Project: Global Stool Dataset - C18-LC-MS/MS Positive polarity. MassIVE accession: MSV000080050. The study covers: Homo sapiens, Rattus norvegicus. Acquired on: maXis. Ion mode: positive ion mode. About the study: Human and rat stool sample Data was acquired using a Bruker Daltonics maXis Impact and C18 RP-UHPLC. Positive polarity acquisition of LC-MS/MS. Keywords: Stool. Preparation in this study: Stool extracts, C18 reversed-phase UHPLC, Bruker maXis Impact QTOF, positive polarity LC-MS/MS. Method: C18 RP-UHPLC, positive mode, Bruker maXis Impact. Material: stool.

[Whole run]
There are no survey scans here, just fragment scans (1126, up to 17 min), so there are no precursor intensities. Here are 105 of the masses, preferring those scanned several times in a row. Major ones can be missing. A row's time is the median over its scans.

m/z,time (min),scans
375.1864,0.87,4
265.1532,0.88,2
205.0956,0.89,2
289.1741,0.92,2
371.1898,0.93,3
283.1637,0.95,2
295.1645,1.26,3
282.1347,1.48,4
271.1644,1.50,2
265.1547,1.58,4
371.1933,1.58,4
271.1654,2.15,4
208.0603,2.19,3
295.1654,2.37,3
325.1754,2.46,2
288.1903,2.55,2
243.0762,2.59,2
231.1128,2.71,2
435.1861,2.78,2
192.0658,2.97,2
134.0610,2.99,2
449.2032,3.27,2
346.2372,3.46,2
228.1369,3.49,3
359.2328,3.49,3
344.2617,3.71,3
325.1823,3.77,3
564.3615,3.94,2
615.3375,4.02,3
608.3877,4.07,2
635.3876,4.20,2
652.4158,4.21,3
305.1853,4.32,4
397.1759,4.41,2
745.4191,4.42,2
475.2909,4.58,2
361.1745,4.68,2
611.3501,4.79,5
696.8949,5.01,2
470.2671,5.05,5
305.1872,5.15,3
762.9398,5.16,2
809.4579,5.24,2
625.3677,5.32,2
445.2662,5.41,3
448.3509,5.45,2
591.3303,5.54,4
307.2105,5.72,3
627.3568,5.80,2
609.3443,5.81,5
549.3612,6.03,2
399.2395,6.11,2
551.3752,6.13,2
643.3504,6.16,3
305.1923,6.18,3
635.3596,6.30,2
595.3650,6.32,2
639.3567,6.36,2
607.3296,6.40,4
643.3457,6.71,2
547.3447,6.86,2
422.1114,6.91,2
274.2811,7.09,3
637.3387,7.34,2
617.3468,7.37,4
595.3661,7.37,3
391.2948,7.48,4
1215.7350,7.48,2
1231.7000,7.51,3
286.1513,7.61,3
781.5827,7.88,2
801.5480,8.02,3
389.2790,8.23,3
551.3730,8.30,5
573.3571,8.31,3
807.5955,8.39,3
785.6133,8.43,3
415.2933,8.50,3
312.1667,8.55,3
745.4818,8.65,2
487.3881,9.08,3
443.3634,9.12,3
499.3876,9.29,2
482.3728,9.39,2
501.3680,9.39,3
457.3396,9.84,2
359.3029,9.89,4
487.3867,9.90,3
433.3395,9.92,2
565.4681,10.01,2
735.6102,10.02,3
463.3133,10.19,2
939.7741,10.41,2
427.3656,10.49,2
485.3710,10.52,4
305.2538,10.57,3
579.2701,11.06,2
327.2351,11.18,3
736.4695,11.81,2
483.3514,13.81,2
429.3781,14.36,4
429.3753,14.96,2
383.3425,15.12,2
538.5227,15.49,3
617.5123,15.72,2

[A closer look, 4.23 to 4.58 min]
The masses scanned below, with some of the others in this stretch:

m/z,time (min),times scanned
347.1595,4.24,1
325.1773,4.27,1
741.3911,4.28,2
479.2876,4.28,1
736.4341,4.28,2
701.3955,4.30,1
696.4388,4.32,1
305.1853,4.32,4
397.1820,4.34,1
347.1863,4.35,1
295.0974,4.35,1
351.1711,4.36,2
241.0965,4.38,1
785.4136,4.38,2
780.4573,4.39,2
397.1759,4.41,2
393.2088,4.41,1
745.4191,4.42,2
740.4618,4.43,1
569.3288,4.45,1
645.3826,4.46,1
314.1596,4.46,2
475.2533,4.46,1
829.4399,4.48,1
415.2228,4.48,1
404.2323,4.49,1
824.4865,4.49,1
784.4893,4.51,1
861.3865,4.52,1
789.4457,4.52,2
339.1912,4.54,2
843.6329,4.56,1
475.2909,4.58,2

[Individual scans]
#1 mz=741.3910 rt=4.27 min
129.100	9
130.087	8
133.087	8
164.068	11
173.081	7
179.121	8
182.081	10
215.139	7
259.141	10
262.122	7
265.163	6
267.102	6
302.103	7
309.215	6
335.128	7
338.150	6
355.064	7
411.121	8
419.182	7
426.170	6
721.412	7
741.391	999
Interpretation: [M+H]+ of C36H52N8O9; a weak lead is CCC(C)C(NC(=O)C1CCCN1C(=O)CNC(=O)C1CCCN1C(=O)C(N)Cc1ccccc1)C(=O)N1CCCC1C(=O)NC(CC(N)=O)C(=O)O or something close to it. Class: Polypeptides. This scan alone may not settle the call.
Annotated peaks: 741.391 C36H53N8O9+ precursor; 426.170 C16H24N7O7+; 338.150 C19H20N3O3+; 262.122 C18H16NO+; 215.139 C10H19N2O3+; 182.081 C9H12NO3+; 130.087 C6H12NO2+

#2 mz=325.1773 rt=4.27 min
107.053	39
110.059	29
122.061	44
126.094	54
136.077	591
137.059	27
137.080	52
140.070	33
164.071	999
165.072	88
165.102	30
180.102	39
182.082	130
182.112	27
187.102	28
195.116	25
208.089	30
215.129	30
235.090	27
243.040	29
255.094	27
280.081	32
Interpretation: Tentative composition C16H25N2O5+. This spectrum alone may not be enough to confirm it.
Annotated peaks: 182.082 C9H12NO3+; 164.071 C9H10NO2+; 122.061 C7H8NO+

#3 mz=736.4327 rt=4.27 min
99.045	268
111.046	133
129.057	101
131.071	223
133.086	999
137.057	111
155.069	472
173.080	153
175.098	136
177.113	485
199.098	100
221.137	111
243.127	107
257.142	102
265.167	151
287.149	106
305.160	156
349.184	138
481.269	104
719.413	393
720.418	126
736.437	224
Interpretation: Tentative composition C32H66NO17+.
Annotated peaks: 736.437 C32H66NO17+ precursor; 349.184 C16H29O8+; 305.160 C14H25O7+; 287.149 C14H23O6+; 221.137 C10H21O5+; 177.113 C8H17O4+; 173.080 C8H13O4+; 155.069 C8H11O3+; 133.086 C6H13O3+; 131.071 C6H11O3+

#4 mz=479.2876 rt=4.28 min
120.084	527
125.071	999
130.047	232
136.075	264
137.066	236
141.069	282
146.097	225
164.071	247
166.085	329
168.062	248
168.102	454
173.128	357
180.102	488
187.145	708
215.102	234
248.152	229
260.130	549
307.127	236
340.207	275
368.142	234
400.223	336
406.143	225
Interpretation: Tentative composition C24H39N4O6+. This scan alone may not settle the call.
Annotated peaks: 400.223 C22H30N3O4+; 307.127 C15H19N2O5+; 215.102 C9H15N2O4+; 187.145 C9H19N2O2+; 180.102 C10H14NO2+; 173.128 C8H17N2O2+; 168.102 C9H14NO2+; 166.085 C9H12NO2+; 164.071 C9H10NO2+; 146.097 C10H12N+; 141.069 C11H9+; 136.075 C8H10NO+; 125.071 C6H9N2O+

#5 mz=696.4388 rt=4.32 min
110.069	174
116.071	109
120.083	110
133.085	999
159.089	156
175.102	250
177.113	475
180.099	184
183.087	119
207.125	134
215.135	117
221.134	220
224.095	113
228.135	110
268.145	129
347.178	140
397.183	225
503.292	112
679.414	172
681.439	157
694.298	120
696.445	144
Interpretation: C30H62O16, seen as [M+NH4]+; assigned to HO-PEG15-OH, OCCOCCOCCOCCOCCOCCOCCOCCOCCOCCOCCOCCOCCOCCOCCO. This scan alone may not settle the call.
Annotated peaks: 679.414 C30H63O16+; 347.178 C27H23+; 183.087 C6H15O6+; 177.113 C8H17O4+; 133.085 C6H13O3+
Ranked candidates for C30H62O16 [M+NH4]+: HO-PEG15-OH, OCCOCCOCCOCCOCCOCCOCCOCCOCCOCCOCCOCCOCCOCCOCCO: 90%; other: 10%

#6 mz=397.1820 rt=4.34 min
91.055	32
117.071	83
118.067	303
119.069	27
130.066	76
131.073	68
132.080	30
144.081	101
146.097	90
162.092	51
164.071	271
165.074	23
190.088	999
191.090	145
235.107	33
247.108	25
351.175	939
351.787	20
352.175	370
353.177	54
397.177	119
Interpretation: Losses from the precursor: CH2O2 to 351.175. By mass alone: 146.097 C10H12N+, 144.081 C10H10N+, 130.066 C9H8N+, 117.071 C9H9+. No confident formula. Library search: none.

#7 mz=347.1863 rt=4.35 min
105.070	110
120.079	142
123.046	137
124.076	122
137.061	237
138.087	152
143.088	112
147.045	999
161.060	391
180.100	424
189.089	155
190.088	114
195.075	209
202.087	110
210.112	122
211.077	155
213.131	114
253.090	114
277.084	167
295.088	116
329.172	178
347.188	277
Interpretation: By mass alone: 105.070 C8H9+. No confident formula. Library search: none.

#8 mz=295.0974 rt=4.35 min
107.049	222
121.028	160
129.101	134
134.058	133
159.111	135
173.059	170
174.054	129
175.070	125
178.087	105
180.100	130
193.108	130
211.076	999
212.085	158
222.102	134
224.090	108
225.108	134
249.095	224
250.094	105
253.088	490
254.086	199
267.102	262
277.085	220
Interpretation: Losses from the precursor: H2O to 277.085, CO to 267.102, C2H2O to 253.088. No confident formula. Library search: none.

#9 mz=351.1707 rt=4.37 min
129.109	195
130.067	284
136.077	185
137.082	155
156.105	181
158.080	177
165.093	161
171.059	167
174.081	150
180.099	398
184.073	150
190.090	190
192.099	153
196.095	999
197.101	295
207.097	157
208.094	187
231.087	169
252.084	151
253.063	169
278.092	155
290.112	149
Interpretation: No confident formula. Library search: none.

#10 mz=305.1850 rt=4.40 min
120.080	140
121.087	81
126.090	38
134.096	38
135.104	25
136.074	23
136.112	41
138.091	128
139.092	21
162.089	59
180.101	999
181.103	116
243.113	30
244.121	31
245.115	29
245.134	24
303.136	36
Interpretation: Tentative composition C17H25N2O3+. This scan alone may not settle the call.
Annotated peaks: 180.101 C10H14NO2+; 138.091 C8H12NO+; 136.112 C9H14N+; 120.080 C8H10N+

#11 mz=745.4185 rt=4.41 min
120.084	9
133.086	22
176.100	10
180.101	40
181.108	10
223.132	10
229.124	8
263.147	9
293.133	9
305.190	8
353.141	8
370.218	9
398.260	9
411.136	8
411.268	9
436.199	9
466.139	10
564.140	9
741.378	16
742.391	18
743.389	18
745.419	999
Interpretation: Tentative composition C32H66NaO17+. Another ion of the same compound would help confirm this.

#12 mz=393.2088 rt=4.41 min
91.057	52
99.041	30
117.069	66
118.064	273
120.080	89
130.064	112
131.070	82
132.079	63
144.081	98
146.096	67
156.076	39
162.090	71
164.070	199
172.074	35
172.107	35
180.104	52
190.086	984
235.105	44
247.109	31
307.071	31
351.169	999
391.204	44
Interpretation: Tentative composition C16H34NaO9+. This scan alone may not settle the call. Some main peaks are unassigned, so the spectrum may be mixed.

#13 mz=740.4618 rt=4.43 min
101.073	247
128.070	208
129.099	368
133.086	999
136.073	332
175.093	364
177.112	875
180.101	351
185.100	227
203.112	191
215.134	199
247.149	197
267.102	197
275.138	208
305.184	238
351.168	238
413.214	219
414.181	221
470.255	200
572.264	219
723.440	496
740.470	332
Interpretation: Tentative composition C32H70NO17+. This scan alone may not settle the call.
Annotated peaks: 740.470 C32H70NO17+ precursor; 723.440 C32H67O17+; 267.102 C17H15O3+; 247.149 C19H19+; 180.101 C10H14NO2+; 177.112 C8H17O4+; 133.086 C6H13O3+

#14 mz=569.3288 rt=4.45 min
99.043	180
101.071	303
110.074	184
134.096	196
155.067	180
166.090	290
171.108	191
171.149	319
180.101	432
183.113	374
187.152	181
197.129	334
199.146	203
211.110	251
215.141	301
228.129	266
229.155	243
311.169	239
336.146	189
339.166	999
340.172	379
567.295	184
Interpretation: C26H45N6O8+; most likely C26H44N6O8 as [M+H]+. No structure assigned. This scan alone may not settle the call.
Annotated peaks: 339.166 C15H23N4O5+; 336.146 C17H22NO6+; 229.155 C11H21N2O3+; 228.129 C5H18N5O5+; 197.129 C10H17N2O2+; 183.113 C9H15N2O2+; 180.101 C10H14NO2+; 171.149 C9H19N2O+; 134.096 C9H12N+; 101.071 C4H9N2O+; 99.043 C5H7O2+
Ranked candidates for C26H44N6O8 [M+H]+: CCC(C)C(NC(=O)C(CCC(N)=O)NC(=O)C(NC(=O)C1CCC(=O)N1)C(C)C)C(=O)NC(C(=O)O)C(C)C (in silico): 7%; CC(C)CC(NC(=O)C(CCC(N)=O)NC(=O)C(NC(=O)C1CCC(=O)N1)C(C)C)C(=O)NC(C(=O)O)C(C)C (in silico): 3%; other: 90%

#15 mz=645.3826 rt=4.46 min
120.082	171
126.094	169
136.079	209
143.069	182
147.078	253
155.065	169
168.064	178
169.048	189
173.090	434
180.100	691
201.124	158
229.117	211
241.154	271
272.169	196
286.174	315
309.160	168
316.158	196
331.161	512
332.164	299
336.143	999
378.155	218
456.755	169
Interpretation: By mass alone: 120.082 C8H10N+. Often a marker: 120.082 (phenylalanine immonium); isomers are possible. No confident formula. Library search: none.

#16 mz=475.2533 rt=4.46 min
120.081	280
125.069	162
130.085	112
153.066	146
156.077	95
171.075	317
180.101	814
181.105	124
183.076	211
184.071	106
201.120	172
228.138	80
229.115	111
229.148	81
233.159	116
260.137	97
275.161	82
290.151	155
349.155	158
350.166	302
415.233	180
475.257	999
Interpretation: Losses from the precursor: C2H4O2 to 415.233. By mass alone: 120.081 C8H10N+. Often a marker: 120.081 (phenylalanine immonium); isomers are possible. No confident formula. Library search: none.

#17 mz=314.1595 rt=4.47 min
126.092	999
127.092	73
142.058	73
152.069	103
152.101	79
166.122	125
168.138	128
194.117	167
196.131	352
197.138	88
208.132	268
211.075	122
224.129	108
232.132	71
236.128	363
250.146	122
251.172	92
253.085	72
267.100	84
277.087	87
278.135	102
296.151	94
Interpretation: The ion is C15H24NO6+. This scan alone may not settle the call.
Annotated peaks: 296.151 C15H22NO5+; 236.128 C13H18NO3+; 232.132 C14H18NO2+; 224.129 C12H18NO3+; 211.075 C14H11O2+; 208.132 C12H18NO2+; 194.117 C11H16NO2+; 168.138 C10H18NO+; 166.122 C10H16NO+; 152.069 C8H10NO2+

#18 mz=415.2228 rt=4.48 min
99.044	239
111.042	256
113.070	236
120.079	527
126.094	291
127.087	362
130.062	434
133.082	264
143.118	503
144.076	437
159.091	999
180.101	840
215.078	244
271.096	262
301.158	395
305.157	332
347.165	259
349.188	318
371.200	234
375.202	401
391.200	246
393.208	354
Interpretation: Tentative formulas, best first: C23H31N2O5+, score 0.19. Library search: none.

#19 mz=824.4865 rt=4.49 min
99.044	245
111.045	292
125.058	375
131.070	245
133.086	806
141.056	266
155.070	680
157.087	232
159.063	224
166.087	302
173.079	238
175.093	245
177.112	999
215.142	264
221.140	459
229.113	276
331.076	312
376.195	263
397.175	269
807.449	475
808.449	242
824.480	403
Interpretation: By mass alone: 111.045 C6H7O2+. No confident formula. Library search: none.

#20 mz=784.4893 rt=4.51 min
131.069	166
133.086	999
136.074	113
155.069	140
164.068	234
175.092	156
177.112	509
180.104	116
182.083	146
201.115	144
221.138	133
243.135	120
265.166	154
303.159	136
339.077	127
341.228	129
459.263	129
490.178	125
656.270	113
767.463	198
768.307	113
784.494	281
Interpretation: Likely HO-PEG17-OH, OCCOCCOCCOCCOCCOCCOCCOCCOCCOCCOCCOCCOCCOCCOCCOCCOCCO (C34H70O18, [M+NH4]+).
Annotated peaks: 784.494 C34H74NO18+ precursor; 767.463 C34H71O18+; 341.228 C26H29+; 303.159 C18H23O4+; 221.138 C10H21O5+; 177.112 C8H17O4+; 155.069 C8H11O3+; 133.086 C6H13O3+; 131.069 C6H11O3+
Ranked candidates for C34H70O18 [M+NH4]+: HO-PEG17-OH, OCCOCCOCCOCCOCCOCCOCCOCCOCCOCCOCCOCCOCCOCCOCCOCCOCCO: 83%; other: 17%

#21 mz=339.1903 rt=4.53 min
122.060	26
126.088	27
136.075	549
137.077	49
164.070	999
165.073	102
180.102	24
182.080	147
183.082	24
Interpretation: Tentative composition C17H27N2O5+. Another ion of the same compound would help confirm this.
Annotated peaks: 182.080 C9H12NO3+; 164.070 C9H10NO2+; 136.075 C8H10NO+

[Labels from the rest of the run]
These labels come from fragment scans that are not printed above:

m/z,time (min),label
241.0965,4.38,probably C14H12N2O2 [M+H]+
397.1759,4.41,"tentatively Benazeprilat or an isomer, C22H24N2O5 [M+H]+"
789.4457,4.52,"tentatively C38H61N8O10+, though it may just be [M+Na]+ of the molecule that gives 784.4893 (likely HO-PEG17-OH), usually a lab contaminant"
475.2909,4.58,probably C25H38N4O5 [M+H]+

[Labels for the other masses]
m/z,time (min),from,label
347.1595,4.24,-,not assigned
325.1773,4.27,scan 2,tentatively C16H25N2O5+
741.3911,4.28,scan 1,"tentatively CCC(C)C(NC(=O)C1CCCN1C(=O)CNC(=O)C1CCCN1C(=O)C(N)Cc1ccccc1)C(=O)N1CCCC1C(=O)NC(CC(N)=O)C(=O)O or an isomer, C36H52N8O9 [M+H]+"
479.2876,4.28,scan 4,tentatively C24H39N4O6+
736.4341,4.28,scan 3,"tentatively C32H66NO17+, in a PEG-type series, so probably a contaminant"
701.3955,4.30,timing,"probably [M+Na]+ of the molecule that gives 696.4388 (likely HO-PEG15-OH), usually a lab contaminant"
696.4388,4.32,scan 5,"likely HO-PEG15-OH, C30H62O16 [M+NH4]+, usually a lab contaminant"
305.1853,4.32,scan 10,tentatively C17H25N2O3+
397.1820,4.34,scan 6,not assigned
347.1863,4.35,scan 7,not assigned
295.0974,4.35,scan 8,not assigned
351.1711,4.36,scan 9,not assigned
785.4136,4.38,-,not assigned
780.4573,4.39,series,"probably an ethoxylated polymer, in a series 44.026 Da apart in neutral mass"
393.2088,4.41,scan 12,tentatively C16H34NaO9+ (the spectrum may be mixed)
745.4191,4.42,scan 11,tentatively C32H66NaO17+
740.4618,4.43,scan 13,"tentatively C32H70NO17+, in a PEG-type series, so probably a contaminant"
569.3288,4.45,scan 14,probably C26H44N6O8 [M+H]+
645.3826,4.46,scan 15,not assigned
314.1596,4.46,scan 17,probably C15H24NO6+
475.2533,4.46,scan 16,not assigned
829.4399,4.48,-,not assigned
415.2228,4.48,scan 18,not assigned
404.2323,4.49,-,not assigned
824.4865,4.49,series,"probably an ethoxylated polymer, in a series 44.026 Da apart in neutral mass"
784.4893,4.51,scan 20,"likely HO-PEG17-OH, C34H70O18 [M+NH4]+, usually a lab contaminant"
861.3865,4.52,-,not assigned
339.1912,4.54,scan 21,tentatively C17H27N2O5+
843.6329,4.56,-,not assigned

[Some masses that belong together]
- At 4.32 min, 2 masses probably come from one molecule, likely HO-PEG15-OH (C30H62O16), usually a lab contaminant: 696.4388 [M+NH4]+ and 701.3955 [M+Na]+.